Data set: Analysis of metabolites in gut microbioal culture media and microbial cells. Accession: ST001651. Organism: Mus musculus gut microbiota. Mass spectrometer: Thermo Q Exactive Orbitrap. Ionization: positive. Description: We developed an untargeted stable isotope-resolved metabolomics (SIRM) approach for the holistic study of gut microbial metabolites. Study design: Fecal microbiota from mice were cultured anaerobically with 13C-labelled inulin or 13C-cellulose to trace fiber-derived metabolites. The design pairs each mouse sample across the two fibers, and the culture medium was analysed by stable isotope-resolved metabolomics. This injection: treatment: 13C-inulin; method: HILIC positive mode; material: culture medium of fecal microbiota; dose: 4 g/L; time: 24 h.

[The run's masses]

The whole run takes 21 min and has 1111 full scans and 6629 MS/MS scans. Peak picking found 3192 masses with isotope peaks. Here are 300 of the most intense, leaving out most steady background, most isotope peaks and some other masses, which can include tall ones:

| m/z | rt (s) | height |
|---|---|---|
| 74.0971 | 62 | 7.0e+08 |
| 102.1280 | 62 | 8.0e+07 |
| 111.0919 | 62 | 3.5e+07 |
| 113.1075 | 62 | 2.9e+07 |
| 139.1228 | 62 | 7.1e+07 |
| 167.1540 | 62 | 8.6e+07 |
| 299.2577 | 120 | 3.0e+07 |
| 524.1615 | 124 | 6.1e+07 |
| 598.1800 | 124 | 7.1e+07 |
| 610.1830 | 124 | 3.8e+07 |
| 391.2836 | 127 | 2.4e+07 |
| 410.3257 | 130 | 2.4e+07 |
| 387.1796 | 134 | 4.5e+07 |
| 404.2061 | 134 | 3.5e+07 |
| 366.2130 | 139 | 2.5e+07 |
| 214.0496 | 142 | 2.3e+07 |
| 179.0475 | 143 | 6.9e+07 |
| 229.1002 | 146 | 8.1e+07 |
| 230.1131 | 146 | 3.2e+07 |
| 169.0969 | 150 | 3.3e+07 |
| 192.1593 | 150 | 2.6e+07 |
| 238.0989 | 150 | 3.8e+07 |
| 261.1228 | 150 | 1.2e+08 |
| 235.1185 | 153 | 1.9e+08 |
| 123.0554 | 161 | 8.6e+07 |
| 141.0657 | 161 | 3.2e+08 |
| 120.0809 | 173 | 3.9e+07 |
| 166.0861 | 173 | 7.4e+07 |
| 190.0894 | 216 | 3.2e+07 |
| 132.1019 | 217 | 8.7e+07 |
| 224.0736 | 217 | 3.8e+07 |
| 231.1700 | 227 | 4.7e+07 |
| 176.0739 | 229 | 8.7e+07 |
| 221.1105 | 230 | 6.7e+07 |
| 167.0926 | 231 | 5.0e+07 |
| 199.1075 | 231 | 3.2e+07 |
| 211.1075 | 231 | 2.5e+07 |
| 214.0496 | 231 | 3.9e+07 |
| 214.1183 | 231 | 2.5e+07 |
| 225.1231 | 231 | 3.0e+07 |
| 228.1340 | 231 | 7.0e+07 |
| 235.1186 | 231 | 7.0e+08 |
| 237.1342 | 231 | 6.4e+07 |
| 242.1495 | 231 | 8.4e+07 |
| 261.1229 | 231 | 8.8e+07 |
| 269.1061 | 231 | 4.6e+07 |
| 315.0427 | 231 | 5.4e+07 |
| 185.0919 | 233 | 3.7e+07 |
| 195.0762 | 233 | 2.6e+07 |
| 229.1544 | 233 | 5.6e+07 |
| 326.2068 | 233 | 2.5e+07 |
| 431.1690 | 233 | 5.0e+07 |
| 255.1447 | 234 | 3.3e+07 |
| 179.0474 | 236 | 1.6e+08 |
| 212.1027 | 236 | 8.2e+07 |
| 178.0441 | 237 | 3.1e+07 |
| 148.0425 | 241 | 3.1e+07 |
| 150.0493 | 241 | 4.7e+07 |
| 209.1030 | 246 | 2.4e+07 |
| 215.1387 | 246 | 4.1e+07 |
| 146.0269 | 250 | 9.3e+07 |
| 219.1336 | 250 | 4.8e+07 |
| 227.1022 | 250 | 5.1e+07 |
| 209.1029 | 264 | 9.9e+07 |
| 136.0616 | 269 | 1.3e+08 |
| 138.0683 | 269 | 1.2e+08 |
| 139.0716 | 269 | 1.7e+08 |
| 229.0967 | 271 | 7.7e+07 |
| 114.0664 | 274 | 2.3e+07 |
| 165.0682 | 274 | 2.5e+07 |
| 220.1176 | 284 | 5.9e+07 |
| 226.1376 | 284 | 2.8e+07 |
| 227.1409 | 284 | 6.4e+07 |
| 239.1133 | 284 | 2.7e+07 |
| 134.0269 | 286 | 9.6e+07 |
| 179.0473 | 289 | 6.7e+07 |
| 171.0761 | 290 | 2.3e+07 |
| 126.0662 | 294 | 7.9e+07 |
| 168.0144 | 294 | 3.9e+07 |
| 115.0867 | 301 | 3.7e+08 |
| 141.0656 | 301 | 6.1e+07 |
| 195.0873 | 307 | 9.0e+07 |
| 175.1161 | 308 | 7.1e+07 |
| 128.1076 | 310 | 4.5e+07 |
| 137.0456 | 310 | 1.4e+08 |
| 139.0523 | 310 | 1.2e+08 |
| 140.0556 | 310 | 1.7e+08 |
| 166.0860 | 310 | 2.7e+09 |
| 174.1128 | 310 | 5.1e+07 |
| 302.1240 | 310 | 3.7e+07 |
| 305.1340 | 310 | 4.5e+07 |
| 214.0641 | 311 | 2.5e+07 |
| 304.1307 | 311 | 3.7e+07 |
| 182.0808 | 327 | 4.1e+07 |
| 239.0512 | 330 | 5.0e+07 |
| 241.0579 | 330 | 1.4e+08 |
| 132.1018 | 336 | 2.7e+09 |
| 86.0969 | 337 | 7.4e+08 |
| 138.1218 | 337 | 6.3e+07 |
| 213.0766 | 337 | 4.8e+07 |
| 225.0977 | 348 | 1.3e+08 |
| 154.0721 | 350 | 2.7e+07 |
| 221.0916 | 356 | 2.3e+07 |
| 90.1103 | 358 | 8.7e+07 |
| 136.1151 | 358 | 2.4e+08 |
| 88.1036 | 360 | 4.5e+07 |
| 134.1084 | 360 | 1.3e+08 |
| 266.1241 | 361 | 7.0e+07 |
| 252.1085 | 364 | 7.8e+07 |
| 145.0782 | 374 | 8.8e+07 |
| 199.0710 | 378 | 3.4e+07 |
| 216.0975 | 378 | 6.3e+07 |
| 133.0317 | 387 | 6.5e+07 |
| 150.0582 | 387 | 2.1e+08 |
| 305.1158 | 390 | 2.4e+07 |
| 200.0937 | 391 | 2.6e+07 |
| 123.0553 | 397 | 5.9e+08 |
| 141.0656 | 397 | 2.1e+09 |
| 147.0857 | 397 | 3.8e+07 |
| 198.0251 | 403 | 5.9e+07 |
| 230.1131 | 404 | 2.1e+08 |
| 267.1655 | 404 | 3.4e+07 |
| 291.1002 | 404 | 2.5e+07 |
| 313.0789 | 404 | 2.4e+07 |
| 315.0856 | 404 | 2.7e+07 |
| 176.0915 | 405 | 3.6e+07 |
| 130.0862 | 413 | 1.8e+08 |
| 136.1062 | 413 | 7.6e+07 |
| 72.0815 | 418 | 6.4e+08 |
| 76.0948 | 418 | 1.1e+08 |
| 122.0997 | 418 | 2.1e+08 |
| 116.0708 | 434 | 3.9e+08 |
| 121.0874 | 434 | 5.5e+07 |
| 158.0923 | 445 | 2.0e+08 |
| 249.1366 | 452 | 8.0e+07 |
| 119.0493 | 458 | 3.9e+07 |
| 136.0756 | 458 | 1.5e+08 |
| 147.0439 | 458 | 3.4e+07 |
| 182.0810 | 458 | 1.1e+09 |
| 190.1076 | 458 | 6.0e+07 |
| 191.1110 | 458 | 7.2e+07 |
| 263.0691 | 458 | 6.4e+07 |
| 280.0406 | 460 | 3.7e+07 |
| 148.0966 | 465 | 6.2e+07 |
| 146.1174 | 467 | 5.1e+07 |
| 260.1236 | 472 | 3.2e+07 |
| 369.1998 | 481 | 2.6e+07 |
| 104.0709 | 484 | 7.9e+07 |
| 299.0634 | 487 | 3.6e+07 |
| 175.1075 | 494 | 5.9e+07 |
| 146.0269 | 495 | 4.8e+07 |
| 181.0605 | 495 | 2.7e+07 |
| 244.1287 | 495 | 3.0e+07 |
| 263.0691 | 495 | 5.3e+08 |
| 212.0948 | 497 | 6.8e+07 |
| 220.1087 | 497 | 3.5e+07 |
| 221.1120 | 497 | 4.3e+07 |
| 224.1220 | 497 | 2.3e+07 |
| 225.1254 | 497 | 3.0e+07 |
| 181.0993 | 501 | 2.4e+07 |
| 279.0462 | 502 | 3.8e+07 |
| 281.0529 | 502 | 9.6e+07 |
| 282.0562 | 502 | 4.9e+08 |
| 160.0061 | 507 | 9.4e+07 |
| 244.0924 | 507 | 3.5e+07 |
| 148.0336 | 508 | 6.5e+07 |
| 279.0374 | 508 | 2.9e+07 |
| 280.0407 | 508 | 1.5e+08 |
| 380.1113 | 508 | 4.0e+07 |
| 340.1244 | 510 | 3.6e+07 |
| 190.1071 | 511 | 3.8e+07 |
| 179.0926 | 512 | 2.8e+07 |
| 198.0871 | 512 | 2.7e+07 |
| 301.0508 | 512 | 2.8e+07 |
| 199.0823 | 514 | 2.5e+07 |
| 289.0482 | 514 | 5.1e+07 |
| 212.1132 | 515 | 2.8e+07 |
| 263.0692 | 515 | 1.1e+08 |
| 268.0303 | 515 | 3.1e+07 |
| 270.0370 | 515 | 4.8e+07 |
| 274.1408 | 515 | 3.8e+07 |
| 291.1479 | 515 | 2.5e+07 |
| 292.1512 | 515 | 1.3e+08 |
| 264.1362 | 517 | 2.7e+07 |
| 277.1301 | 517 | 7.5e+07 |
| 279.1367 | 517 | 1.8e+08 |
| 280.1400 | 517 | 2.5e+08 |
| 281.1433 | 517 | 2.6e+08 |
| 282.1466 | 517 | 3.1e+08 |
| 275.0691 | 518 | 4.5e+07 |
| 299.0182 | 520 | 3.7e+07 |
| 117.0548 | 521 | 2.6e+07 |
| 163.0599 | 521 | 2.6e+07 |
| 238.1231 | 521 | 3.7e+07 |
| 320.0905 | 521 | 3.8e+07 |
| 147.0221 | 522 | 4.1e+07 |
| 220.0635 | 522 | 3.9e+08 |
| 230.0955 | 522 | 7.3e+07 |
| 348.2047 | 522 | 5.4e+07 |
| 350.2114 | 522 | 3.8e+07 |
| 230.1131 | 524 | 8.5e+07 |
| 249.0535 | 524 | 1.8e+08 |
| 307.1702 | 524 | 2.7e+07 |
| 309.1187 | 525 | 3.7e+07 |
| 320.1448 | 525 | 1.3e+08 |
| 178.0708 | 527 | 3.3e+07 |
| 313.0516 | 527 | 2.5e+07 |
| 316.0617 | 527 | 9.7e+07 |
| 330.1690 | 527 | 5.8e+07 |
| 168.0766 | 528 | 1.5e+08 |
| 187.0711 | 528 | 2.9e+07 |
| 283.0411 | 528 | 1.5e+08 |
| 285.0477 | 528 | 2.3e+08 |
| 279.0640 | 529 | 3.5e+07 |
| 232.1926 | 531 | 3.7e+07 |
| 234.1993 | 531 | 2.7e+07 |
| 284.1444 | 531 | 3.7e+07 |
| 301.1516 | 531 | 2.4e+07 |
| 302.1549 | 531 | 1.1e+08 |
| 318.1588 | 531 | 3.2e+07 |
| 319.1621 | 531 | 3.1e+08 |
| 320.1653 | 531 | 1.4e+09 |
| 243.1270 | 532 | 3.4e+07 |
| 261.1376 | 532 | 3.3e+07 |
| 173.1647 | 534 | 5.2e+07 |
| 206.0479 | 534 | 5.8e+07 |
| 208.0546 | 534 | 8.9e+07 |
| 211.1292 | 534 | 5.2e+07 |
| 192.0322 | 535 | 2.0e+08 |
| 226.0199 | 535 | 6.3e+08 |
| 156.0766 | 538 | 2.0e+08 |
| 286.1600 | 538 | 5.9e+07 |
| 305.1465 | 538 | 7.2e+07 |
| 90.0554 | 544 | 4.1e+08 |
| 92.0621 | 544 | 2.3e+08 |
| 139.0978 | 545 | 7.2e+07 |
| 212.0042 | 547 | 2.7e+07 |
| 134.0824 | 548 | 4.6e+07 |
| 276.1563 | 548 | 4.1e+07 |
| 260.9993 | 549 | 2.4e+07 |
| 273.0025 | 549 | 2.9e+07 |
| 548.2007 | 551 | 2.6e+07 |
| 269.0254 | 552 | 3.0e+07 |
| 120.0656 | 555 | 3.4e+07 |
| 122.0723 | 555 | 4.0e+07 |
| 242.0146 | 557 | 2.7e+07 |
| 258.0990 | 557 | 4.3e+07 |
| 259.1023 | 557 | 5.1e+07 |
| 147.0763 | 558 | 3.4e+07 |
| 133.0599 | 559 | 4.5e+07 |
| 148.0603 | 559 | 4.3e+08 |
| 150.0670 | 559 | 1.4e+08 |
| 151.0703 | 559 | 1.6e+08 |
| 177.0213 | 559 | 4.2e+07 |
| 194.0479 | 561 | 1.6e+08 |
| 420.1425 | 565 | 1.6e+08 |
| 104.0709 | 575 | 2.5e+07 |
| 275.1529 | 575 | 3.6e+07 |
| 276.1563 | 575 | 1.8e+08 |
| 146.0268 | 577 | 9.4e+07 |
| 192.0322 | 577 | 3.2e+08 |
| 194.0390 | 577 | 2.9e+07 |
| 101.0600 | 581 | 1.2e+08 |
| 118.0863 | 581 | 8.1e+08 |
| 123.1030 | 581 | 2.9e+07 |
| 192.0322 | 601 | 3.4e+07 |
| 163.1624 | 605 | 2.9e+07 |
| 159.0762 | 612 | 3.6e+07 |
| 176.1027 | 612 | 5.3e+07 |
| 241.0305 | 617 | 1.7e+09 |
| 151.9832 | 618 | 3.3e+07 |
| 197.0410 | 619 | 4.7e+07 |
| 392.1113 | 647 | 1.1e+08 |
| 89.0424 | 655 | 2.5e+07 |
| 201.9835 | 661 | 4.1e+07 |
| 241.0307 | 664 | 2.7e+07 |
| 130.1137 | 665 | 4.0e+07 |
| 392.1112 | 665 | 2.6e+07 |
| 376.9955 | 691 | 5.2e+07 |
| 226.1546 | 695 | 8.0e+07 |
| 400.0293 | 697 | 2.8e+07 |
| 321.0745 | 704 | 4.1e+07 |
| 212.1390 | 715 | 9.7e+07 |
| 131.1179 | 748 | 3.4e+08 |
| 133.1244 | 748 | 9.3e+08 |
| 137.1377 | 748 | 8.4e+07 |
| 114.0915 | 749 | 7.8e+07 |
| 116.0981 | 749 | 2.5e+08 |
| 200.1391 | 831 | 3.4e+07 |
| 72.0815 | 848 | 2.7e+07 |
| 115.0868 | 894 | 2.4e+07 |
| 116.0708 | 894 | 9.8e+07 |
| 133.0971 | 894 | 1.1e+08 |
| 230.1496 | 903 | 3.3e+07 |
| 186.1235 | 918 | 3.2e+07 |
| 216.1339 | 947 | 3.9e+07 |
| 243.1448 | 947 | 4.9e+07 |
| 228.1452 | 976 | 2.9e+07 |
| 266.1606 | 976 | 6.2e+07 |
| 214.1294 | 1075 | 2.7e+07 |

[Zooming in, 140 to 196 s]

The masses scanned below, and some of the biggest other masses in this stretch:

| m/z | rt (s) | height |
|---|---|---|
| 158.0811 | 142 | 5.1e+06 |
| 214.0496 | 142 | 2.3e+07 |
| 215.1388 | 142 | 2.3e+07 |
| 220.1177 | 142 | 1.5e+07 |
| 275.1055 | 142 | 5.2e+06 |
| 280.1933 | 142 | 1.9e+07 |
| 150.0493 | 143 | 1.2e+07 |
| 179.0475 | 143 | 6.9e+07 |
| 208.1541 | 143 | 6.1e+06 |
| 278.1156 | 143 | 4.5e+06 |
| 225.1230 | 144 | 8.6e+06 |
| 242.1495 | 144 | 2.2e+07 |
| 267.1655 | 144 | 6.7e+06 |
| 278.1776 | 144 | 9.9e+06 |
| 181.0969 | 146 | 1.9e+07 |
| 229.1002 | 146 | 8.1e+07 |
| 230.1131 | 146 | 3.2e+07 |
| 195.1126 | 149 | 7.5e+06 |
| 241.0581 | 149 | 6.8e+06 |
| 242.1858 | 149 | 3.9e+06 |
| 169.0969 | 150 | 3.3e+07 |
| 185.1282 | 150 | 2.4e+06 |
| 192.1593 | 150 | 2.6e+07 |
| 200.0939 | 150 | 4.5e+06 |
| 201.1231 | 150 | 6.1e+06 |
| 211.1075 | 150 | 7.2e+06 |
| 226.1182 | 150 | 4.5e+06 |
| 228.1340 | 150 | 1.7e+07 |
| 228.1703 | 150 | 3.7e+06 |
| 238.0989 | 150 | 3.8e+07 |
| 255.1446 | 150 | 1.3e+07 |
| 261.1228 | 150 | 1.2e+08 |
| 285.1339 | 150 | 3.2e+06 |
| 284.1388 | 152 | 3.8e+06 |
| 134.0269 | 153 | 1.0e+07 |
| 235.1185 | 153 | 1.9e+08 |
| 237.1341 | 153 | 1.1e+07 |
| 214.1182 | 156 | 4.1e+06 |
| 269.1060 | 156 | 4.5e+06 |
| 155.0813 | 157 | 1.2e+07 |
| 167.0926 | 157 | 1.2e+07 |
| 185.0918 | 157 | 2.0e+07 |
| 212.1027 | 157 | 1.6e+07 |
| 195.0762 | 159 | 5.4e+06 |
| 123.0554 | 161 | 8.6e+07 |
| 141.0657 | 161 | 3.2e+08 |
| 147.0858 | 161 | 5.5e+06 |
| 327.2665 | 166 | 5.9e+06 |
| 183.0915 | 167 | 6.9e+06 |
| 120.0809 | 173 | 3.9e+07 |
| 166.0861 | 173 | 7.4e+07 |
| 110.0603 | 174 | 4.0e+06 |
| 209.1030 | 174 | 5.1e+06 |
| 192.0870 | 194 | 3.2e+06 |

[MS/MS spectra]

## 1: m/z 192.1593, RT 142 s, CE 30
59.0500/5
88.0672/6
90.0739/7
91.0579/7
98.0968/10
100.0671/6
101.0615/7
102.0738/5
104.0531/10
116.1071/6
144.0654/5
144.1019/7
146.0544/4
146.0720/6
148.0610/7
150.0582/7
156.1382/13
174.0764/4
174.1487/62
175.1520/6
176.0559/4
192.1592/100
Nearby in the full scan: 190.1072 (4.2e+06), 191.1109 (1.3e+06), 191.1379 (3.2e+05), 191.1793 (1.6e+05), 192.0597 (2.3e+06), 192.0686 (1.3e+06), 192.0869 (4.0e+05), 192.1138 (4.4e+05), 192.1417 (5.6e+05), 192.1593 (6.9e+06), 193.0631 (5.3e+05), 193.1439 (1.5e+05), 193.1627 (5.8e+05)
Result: Peaks explained: 174.1487 C9H20NO2+, 156.1382 C9H18NO+, 144.1019 C7H14NO2+, 116.1071 C6H14NO+, 98.0968 C6H12N+, 59.0500 C3H7O+. The ion is C9H22NO3+.
Structure candidates for C9H21NO3 [M+H]+, most likely first:
- Triisopropanolamine, CC(O)CN(CC(C)O)CC(C)O, p=0.34
- other, p=0.66

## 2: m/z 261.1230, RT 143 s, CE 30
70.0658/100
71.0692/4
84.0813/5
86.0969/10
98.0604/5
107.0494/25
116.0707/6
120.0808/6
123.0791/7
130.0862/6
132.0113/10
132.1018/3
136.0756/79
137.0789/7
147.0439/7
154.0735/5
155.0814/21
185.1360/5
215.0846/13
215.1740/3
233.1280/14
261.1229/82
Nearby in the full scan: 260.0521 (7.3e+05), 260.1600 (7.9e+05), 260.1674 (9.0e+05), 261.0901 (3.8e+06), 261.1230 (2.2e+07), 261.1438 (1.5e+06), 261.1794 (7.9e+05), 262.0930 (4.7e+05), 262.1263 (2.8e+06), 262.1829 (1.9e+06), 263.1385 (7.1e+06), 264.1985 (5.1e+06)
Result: Fragment formulas: 233.1280 C13H17N2O2+, 155.0814 C7H11N2O2+, 136.0756 C8H10NO+, 107.0494 C7H7O+, 86.0969 C5H12N+, 70.0658 C4H8N+. [M+H]+ of C14H16N2O3: cyclo(tyrosyl-prolyl), O=C1NC(Cc2ccc(O)cc2)C(=O)N2CCCC12, or an isomer much like it. Likely class: Carboxylic acids and derivatives.

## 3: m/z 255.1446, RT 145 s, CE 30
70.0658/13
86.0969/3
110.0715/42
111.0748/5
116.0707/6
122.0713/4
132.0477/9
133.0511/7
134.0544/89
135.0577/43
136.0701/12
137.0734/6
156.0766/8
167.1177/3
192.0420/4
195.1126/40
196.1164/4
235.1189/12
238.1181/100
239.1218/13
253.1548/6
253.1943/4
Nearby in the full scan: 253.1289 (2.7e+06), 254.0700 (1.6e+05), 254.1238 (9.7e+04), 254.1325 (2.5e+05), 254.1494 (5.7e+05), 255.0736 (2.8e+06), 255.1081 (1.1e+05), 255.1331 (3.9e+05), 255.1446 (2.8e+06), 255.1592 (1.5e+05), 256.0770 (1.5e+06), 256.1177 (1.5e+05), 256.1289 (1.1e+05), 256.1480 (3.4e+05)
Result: Mass differences fit NH3 to 238.1181. Peaks explained: 238.1181 C11H16N3O3+, 195.1126 C10H15N2O2+, 156.0766 C6H10N3O2+, 133.0511 C6H5N4+, 110.0715 C5H8N3+, 70.0658 C4H8N+. Likely formula C11H18N4O3 ([M+H]+, ion C11H19N4O3+). The spectrum may be mixed.
Structure candidates for C11H18N4O3 [M+H]+, most likely first:
- NC(=O)NCCCC1NC(=O)C2CCCN2C1=O (in silico), p=0.10
- other, p=0.90

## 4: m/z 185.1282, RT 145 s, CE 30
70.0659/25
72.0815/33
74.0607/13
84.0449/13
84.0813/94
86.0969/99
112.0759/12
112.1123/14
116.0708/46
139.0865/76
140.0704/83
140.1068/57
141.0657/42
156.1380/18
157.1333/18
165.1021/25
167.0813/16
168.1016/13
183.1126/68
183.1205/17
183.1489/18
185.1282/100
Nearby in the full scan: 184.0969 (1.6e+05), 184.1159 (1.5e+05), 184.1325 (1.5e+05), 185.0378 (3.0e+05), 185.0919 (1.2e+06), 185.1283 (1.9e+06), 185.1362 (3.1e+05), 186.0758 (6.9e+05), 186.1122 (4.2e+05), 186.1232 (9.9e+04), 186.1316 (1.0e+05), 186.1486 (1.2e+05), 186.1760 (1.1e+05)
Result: Mass differences fit CH3NO to 140.1068, C2H7N to 140.0704, C2H6O to 139.0865. Tentative formulas, best first: C9H17N2O2+, score 0.95. Top candidate: [M+H]+ of C9H16N2O2. Under C9H17N2O2+: peaks explained: 140.1068 C8H14NO+, 140.0704 C7H10NO2+, 139.0865 C7H11N2O+, 116.0708 C5H10NO2+, 86.0969 C5H12N+, 84.0813 C5H10N+. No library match. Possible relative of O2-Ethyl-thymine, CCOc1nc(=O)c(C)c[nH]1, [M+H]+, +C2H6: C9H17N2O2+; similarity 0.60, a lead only. The spectrum may be mixed.

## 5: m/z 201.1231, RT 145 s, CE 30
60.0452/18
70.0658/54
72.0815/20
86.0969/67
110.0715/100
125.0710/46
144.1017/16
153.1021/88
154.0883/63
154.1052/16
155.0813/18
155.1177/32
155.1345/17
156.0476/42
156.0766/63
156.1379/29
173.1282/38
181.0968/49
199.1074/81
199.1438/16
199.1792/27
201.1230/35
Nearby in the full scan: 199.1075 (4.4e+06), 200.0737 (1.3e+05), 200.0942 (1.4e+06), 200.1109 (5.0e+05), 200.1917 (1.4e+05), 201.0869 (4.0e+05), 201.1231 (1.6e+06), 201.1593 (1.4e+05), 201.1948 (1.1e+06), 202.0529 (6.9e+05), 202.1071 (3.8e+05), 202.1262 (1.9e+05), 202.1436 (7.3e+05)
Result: Mass differences fit CO to 173.1282, CH2O2 to 155.1177. Peaks explained: 153.1021 C8H13N2O+, 125.0710 C6H9N2O+, 86.0969 C5H12N+, 70.0658 C4H8N+. Likely formula C9H16N2O3 ([M+H]+, ion C9H17N2O3+). The spectrum may be mixed.

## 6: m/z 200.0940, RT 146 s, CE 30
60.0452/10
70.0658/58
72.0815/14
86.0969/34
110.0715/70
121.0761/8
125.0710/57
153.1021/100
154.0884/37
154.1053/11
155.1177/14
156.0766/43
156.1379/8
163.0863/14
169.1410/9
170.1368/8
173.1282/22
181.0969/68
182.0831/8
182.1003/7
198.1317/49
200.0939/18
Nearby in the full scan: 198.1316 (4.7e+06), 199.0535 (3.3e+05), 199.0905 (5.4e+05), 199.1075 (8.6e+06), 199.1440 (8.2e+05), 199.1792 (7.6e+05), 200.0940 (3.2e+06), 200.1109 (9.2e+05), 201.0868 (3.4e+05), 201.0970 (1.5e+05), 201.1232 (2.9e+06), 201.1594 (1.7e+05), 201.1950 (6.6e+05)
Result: Mass differences fit CH2O2 to 154.0884. By mass alone: 125.0710 C6H9N2O+, 110.0715 C5H8N3+, 86.0969 C5H12N+, 72.0815 C4H10N+, 70.0658 C4H8N+. Often a marker: 110.0715 (histidine immonium), 86.0969 (leucine or isoleucine immonium), 70.0658 (proline immonium); isomers are possible. No confident formula. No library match.

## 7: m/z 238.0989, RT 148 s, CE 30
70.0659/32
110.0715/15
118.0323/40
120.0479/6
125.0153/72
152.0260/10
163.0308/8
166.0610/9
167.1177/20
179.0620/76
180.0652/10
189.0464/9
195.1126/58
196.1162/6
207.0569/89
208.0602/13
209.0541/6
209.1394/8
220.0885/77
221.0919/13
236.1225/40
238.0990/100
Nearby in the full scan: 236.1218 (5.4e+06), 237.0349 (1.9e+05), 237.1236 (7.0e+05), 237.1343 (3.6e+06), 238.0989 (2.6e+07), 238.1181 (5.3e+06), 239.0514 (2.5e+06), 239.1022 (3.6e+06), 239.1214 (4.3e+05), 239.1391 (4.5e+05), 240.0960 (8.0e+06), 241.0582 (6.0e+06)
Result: Fragment formulas: 220.0885 C13H15ClN+, 207.0569 C12H12ClO+, 179.0620 C11H12Cl+, 152.0260 C8H7ClN+, 125.0153 C7H6Cl+, 70.0659 C4H8N+. [M+H]+ of C13H16ClNO: Ketamine, CNC1(c2ccccc2Cl)CCCCC1=O. Likely class: Benzene and substituted derivatives.
Structure candidates for C13H16ClNO [M+H]+, most likely first:
- Ketamine, CNC1(c2ccccc2Cl)CCCCC1=O, p=0.93
- other, p=0.07

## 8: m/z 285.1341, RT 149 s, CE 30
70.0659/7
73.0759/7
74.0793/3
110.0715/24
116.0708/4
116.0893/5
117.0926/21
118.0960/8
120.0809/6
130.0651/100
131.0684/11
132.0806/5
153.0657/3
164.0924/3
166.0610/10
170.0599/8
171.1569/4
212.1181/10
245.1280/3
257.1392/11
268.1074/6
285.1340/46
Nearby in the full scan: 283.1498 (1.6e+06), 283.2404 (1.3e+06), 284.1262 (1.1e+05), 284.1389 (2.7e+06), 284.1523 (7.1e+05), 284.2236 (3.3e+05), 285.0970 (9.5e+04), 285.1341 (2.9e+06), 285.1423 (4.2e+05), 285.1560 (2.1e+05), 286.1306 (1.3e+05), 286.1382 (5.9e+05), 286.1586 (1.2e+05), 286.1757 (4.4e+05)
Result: Assigned ions: 130.0651 C9H8N+, 110.0715 C5H8N3+. Formula C15H16N4O2 ([M+H]+), rings plus double bonds: 10. No structure assigned.

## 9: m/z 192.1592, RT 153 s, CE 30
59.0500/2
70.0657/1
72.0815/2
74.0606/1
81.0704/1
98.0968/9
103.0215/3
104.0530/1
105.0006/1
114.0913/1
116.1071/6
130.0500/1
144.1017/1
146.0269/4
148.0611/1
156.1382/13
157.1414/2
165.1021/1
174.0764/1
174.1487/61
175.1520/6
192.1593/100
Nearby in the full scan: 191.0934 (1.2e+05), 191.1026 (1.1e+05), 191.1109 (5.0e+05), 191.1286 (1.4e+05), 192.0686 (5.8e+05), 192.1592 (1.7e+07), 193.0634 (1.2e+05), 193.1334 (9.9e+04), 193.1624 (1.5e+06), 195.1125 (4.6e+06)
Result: Fragments: 174.1487 C9H20NO2+, 156.1382 C9H18NO+, 98.0968 C6H12N+. Level 2: Triisopropanolamine | C9H21NO3 | [M+H]+ | CC(O)CN(CC(C)O)CC(C)O

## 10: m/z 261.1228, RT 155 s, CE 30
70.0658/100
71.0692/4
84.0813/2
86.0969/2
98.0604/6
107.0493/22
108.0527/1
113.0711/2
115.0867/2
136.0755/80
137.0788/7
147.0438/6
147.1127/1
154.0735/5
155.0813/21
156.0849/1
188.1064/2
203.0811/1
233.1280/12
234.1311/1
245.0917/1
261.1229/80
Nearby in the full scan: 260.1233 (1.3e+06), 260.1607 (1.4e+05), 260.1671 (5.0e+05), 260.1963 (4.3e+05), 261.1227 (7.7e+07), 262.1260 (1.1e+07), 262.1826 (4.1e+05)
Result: Fragment formulas: 136.0755 C8H10NO+, 70.0658 C4H8N+. C14H16N2O3, seen as [M+H]+. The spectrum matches cyclo(tyrosyl-prolyl), O=C1C(Cc2ccc(O)cc2)N=C(O)C2CCCN12 (MSI level 2). Compound class: Carboxylic acids and derivatives.

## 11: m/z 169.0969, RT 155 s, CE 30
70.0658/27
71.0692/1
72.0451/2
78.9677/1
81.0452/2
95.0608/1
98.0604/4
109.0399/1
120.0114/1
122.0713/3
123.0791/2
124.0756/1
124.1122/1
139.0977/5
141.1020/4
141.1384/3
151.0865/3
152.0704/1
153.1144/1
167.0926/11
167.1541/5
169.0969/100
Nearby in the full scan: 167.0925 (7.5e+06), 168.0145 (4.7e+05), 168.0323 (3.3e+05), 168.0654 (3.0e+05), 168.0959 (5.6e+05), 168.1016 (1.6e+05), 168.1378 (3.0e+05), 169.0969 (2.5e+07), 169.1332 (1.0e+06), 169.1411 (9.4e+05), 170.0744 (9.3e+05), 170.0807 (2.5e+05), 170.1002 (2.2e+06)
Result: Mass differences fit H2O to 151.0865, CO to 141.1020. Fragment formulas: 141.1020 C7H13N2O+, 98.0604 C5H8NO+, 70.0658 C4H8N+. Likely formula C8H12N2O2 ([M+H]+, ion C8H13N2O2+).
Structure candidates for C8H12N2O2 [M+H]+, most likely first:
- Cyclo(-Ala-Pro), CC1N=C(O)C2CCCN2C1=O, p=0.09
- N-prop-2-enoylpyrrolidine-2-carboxamide, C=CC(=O)NC(=O)C1CCCN1, p=0.09
- other, p=0.82

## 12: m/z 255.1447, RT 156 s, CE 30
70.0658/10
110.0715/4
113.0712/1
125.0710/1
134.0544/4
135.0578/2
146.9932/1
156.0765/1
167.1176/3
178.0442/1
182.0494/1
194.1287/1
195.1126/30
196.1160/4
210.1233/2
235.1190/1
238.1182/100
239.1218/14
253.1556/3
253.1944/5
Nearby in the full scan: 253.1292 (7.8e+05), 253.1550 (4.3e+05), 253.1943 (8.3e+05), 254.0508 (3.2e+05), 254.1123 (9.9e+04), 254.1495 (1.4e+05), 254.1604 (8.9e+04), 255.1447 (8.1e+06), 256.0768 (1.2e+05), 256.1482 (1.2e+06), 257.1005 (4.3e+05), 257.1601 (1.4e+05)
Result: Fragment formulas: 238.1182 C11H16N3O3+, 195.1126 C10H15N2O2+, 110.0715 C5H8N3+, 70.0658 C4H8N+. Likely formula C11H18N4O3 ([M+H]+, ion C11H19N4O3+).
Structure candidates for C11H18N4O3 [M+H]+, most likely first:
- NC(=O)NCCCC1NC(=O)C2CCCN2C1=O (in silico), p=0.22
- other, p=0.78

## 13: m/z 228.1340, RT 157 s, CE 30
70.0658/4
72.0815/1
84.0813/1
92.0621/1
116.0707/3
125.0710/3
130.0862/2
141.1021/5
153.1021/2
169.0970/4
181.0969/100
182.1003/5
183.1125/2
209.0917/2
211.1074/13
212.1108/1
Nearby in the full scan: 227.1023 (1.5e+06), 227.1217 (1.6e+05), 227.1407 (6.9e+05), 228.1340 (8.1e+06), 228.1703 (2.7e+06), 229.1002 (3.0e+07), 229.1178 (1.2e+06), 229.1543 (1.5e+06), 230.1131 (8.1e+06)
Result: Likely formula C10H14N2O3 ([M+NH4]+, ion C10H18N3O3+). Likely class: Carboxylic acids and derivatives.

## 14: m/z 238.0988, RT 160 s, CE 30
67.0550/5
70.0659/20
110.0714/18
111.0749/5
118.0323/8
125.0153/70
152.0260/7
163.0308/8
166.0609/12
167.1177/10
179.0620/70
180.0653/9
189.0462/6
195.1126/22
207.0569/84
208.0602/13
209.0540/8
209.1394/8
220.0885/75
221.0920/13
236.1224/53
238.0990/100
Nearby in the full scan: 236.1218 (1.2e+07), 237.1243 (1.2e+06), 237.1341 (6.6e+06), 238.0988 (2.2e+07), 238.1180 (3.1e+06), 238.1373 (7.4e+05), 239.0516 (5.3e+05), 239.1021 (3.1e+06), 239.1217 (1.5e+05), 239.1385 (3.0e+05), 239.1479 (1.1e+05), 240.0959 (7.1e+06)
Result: Assigned ions: 220.0885 C13H15ClN+, 207.0569 C12H12ClO+. [M+H]+ of C13H16ClNO: Ketamine, CNC1(c2ccccc2Cl)CCCCC1=O. Likely class: Benzene and substituted derivatives.
Structure candidates for C13H16ClNO [M+H]+, most likely first:
- Ketamine, CNC1(c2ccccc2Cl)CCCCC1=O, p=0.95
- other, p=0.05

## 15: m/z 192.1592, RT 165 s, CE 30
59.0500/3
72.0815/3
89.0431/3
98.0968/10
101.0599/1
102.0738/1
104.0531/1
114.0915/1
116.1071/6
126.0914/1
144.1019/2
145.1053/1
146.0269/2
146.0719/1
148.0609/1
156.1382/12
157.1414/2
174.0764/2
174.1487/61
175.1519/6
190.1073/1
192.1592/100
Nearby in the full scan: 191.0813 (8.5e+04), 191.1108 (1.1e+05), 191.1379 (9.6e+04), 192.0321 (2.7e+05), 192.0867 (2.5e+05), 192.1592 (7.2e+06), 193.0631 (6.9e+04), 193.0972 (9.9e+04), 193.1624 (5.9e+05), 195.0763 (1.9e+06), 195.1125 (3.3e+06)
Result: Fragment formulas: 174.1487 C9H20NO2+, 156.1382 C9H18NO+, 98.0968 C6H12N+. C9H21NO3, [M+H]+: Triisopropanolamine or an isomer (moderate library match). CC(O)CN(CC(C)O)CC(C)O

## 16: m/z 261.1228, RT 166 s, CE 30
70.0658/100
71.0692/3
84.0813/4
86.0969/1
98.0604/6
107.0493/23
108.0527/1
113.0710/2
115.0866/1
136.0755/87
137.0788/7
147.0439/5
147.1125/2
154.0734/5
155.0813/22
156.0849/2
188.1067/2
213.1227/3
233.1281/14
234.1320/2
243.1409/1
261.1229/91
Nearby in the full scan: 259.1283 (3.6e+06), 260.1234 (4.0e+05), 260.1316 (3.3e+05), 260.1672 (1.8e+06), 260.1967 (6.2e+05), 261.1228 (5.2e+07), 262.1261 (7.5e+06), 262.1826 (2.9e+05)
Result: Assigned product ions: 233.1281 C13H17N2O2+, 155.0813 C7H11N2O2+, 136.0755 C8H10NO+, 107.0493 C7H7O+, 98.0604 C5H8NO+, 70.0658 C4H8N+. cyclo(tyrosyl-prolyl), C14H16N2O3, [M+H]+, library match (level 2). SMILES O=C1C(Cc2ccc(O)cc2)N=C(O)C2CCCN12. Belongs to Organic acids and derivatives > Carboxylic acids and derivatives.

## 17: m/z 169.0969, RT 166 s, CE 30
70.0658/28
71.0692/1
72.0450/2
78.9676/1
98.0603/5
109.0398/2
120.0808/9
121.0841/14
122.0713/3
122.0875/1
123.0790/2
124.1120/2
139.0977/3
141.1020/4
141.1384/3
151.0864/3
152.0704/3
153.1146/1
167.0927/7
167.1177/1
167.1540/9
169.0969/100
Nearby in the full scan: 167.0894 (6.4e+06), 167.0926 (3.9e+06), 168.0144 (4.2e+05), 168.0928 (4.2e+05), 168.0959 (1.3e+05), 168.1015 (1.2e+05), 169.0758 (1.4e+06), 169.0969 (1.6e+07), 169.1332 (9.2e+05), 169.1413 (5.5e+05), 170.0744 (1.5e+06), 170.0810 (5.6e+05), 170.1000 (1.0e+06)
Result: Mass differences fit NH3 to 152.0704, CO to 141.1020. The ion is C8H13N2O2+. This scan alone may not settle the call.

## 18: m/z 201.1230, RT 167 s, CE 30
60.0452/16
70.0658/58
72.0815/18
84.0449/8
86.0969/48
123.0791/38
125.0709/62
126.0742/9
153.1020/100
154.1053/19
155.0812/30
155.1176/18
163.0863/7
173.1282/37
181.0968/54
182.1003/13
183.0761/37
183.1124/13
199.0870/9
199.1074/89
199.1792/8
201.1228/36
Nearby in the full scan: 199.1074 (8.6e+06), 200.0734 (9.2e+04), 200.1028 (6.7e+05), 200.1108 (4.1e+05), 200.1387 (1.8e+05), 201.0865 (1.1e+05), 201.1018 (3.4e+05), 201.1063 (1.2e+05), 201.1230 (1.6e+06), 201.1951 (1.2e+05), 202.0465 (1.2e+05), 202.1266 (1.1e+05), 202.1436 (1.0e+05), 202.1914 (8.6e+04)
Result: Fragments: 153.1020 C8H13N2O+, 125.0709 C6H9N2O+, 86.0969 C5H12N+, 70.0658 C4H8N+. Likely formula C9H16N2O3 ([M+H]+, ion C9H17N2O3+).

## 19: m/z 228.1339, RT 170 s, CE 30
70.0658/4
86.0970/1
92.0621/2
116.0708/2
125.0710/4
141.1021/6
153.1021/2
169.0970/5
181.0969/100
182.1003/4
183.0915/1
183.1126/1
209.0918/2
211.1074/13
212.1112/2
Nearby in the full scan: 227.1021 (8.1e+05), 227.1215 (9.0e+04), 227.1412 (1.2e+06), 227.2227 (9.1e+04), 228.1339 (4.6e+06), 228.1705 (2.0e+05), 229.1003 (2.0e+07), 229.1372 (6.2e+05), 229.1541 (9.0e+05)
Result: Assigned ions: 211.1074 C10H15N2O3+, 181.0969 C9H13N2O2+, 141.1021 C7H13N2O+. Likely formula C10H14N2O3 ([M+NH4]+, ion C10H18N3O3+). Likely class: Carboxylic acids and derivatives.

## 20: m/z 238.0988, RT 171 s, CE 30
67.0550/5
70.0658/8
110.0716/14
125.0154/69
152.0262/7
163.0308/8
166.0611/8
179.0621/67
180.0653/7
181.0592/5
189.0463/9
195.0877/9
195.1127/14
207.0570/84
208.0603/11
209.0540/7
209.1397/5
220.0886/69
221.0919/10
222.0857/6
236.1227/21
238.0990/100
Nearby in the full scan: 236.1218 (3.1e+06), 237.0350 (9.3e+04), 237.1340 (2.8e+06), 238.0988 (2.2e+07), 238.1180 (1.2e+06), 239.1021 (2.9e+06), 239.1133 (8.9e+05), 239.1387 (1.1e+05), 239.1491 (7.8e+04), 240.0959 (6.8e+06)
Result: Mass differences fit H2O to 220.0886, CH5N to 207.0570. Peaks explained: 220.0886 C13H15ClN+, 207.0570 C12H12ClO+, 179.0621 C11H12Cl+, 125.0154 C7H6Cl+. [M+H]+ of C13H16ClNO, probably Ketamine, CNC1(c2ccccc2Cl)CCCCC1=O. Likely class: Benzene and substituted derivatives.
Structure candidates for C13H16ClNO [M+H]+, most likely first:
- Ketamine, CNC1(c2ccccc2Cl)CCCCC1=O, p=0.89
- other, p=0.11

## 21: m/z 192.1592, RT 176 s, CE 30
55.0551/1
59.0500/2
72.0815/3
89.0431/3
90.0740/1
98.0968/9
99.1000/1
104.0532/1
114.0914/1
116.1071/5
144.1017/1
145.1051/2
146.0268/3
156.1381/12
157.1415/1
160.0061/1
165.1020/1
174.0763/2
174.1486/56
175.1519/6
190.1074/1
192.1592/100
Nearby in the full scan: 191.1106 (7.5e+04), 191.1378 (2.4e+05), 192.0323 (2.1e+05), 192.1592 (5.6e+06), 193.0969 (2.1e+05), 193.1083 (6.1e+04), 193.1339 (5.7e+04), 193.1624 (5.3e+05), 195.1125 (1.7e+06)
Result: Mass differences fit H2O to 174.1486, 2 H2O to 156.1381. Peaks explained: 174.1486 C9H20NO2+, 156.1381 C9H18NO+, 116.1071 C6H14NO+, 98.0968 C6H12N+, 72.0815 C4H10N+. [M+H]+ of C9H21NO3, probably Triisopropanolamine, CC(O)CN(CC(C)O)CC(C)O. Likely class: Organonitrogen compounds.
Structure candidates for C9H21NO3 [M+H]+, most likely first:
- Triisopropanolamine, CC(O)CN(CC(C)O)CC(C)O, p=0.84
- other, p=0.16

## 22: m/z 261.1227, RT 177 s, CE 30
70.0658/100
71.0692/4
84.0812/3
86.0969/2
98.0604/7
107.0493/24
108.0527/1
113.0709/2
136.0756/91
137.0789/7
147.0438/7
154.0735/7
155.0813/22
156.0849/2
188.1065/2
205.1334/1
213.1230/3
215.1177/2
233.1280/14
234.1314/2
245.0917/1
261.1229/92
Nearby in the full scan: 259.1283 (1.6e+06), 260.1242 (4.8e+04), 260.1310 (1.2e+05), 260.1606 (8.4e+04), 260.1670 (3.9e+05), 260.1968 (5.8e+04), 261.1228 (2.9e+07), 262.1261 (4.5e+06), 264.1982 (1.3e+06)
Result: C14H16N2O3, seen as [M+H]+. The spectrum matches cyclo(tyrosyl-prolyl), c1cc(O)ccc1CC1N=C(O)C2CCCN2C1=O (MSI level 2). Compound class: Organic acids and derivatives > Carboxylic acids and derivatives.

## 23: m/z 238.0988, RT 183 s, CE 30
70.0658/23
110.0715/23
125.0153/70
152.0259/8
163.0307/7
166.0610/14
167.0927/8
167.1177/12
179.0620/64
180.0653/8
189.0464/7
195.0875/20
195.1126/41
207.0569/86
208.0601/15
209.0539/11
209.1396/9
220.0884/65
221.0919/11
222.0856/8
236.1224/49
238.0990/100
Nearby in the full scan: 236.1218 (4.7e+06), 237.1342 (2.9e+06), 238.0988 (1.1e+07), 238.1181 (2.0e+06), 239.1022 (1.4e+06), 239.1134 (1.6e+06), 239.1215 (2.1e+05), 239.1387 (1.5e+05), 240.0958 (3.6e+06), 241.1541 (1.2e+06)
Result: Assigned ions: 220.0884 C13H15ClN+, 207.0569 C12H12ClO+, 179.0620 C11H12Cl+, 125.0153 C7H6Cl+. [M+H]+ of C13H16ClNO: Ketamine, CNC1(c2ccccc2Cl)CCCCC1=O. Likely class: Benzene and substituted derivatives.
Structure candidates for C13H16ClNO [M+H]+, most likely first:
- Ketamine, CNC1(c2ccccc2Cl)CCCCC1=O, p=0.94
- other, p=0.06

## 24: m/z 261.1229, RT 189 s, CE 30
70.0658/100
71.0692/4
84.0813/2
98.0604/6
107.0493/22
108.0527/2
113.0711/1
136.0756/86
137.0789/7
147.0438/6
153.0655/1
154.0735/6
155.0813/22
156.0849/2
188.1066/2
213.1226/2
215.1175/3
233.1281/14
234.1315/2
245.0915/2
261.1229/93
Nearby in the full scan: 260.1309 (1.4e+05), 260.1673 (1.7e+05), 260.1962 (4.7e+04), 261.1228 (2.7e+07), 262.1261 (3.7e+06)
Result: Peaks explained: 136.0756 C8H10NO+, 70.0658 C4H8N+. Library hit: cyclo(tyrosyl-prolyl); C14H16N2O3; [M+H]+; O=C1C(Cc2ccc(O)cc2)N=C(O)C2CCCN12. Compound class: Organic acids and derivatives / Carboxylic acids and derivatives.

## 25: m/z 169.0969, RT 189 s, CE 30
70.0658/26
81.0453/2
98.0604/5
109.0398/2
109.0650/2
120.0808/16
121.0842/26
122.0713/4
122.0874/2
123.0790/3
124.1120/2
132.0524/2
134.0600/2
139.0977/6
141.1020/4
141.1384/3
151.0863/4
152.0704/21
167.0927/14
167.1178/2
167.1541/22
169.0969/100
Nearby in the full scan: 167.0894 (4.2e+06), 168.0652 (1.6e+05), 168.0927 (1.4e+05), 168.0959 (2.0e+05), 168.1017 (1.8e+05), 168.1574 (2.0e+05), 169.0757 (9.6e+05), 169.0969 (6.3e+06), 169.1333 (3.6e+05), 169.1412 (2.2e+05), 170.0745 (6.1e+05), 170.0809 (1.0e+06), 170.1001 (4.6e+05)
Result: Mass differences fit NH3 to 152.0704, H2O to 151.0863, CO to 141.1020. Likely formula C8H12N2O2 ([M+H]+, ion C8H13N2O2+).

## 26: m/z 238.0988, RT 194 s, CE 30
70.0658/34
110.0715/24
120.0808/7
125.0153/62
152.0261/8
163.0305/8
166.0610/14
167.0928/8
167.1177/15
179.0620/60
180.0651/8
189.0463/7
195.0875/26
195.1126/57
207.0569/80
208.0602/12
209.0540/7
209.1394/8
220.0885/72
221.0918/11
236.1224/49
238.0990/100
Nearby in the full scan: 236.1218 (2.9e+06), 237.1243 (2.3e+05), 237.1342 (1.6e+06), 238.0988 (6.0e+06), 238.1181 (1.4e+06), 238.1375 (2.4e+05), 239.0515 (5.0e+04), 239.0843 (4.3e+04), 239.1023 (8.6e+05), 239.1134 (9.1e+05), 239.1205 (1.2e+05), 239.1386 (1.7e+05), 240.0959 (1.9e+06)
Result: Assigned ions: 220.0885 C13H15ClN+, 207.0569 C12H12ClO+, 125.0153 C7H6Cl+. [M+H]+ of C13H16ClNO: Ketamine, CNC1(c2ccccc2Cl)CCCCC1=O. Likely class: Benzene and substituted derivatives.
Structure candidates for C13H16ClNO [M+H]+, most likely first:
- Ketamine, CNC1(c2ccccc2Cl)CCCCC1=O, p=0.93
- other, p=0.07

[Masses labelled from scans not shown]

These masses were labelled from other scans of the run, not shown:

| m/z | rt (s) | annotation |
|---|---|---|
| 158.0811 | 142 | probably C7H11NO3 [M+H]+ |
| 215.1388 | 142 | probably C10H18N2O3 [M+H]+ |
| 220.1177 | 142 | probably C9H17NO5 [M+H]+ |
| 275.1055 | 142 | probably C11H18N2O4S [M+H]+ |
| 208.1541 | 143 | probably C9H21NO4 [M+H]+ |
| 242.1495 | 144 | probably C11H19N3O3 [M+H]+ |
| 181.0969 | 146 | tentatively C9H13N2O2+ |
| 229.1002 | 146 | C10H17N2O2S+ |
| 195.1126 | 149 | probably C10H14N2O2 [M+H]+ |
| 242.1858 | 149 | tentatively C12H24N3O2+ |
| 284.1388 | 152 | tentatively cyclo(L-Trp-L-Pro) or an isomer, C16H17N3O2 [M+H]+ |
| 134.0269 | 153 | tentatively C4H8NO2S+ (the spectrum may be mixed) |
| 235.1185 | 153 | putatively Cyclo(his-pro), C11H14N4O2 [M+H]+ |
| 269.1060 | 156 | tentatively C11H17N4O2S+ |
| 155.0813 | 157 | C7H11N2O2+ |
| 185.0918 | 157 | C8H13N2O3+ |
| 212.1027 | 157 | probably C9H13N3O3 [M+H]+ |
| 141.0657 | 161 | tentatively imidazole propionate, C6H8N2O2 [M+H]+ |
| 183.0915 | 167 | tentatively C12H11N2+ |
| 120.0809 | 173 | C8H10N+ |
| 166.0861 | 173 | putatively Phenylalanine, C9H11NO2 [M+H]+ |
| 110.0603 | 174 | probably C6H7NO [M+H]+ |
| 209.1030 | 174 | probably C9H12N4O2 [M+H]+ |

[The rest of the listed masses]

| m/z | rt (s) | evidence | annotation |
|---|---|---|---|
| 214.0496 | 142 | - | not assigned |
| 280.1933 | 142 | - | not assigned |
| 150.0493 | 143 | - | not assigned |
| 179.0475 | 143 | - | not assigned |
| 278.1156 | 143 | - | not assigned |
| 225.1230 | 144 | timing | probably [M+H-NH3]+ of the molecule that gives 242.1495 (C11H19N3O3) |
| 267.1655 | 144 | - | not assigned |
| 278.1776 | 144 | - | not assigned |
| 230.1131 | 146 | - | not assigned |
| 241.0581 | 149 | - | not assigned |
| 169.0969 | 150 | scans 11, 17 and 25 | probably C8H12N2O2 [M+H]+ |
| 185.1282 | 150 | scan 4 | not assigned |
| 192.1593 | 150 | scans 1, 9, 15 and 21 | putatively Triisopropanolamine, C9H21NO3 [M+H]+, usually a lab contaminant |
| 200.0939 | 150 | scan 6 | not assigned |
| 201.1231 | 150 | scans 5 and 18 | probably C9H16N2O3 [M+H]+ (the spectrum may be mixed) |
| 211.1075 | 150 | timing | probably [M+H]+ of the molecule that gives 228.1340 (C10H14N2O3) |
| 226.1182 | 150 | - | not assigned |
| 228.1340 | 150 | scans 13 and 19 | probably C10H14N2O3 [M+NH4]+ |
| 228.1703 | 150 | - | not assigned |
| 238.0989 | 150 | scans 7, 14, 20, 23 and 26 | Ketamine, C13H16ClNO [M+H]+ |
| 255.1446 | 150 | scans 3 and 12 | probably C11H18N4O3 [M+H]+ (the spectrum may be mixed) |
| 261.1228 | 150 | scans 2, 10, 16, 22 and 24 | cyclo(tyrosyl-prolyl) or an isomer, C14H16N2O3 [M+H]+ |
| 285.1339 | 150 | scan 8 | probably C15H16N4O2 [M+H]+ |
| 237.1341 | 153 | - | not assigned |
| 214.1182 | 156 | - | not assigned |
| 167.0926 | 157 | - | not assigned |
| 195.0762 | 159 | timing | probably [M+H-NH3]+ of the molecule that gives 212.1027 (C9H13N3O3) |
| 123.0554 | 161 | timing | probably [M+H-H2O]+ of the molecule that gives 141.0657 (tentatively imidazole propionate) |
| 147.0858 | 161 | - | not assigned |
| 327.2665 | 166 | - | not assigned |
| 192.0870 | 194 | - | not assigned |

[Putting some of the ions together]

- At 144 s, 2 masses probably come from one molecule, C11H19N3O3: 242.1495 [M+H]+ and 225.1230 [M+H-NH3]+.
- At 150 s, 2 masses probably come from one molecule, C10H14N2O3: 228.1340 [M+NH4]+ and 211.1075 [M+H]+.
- At 157 s, 2 masses probably come from one molecule, C9H13N3O3: 212.1027 [M+H]+ and 195.0762 [M+H-NH3]+.
- At 161 s, 2 masses probably come from one molecule, tentatively imidazole propionate (C6H8N2O2): 141.0657 [M+H]+ and 123.0554 [M+H-H2O]+.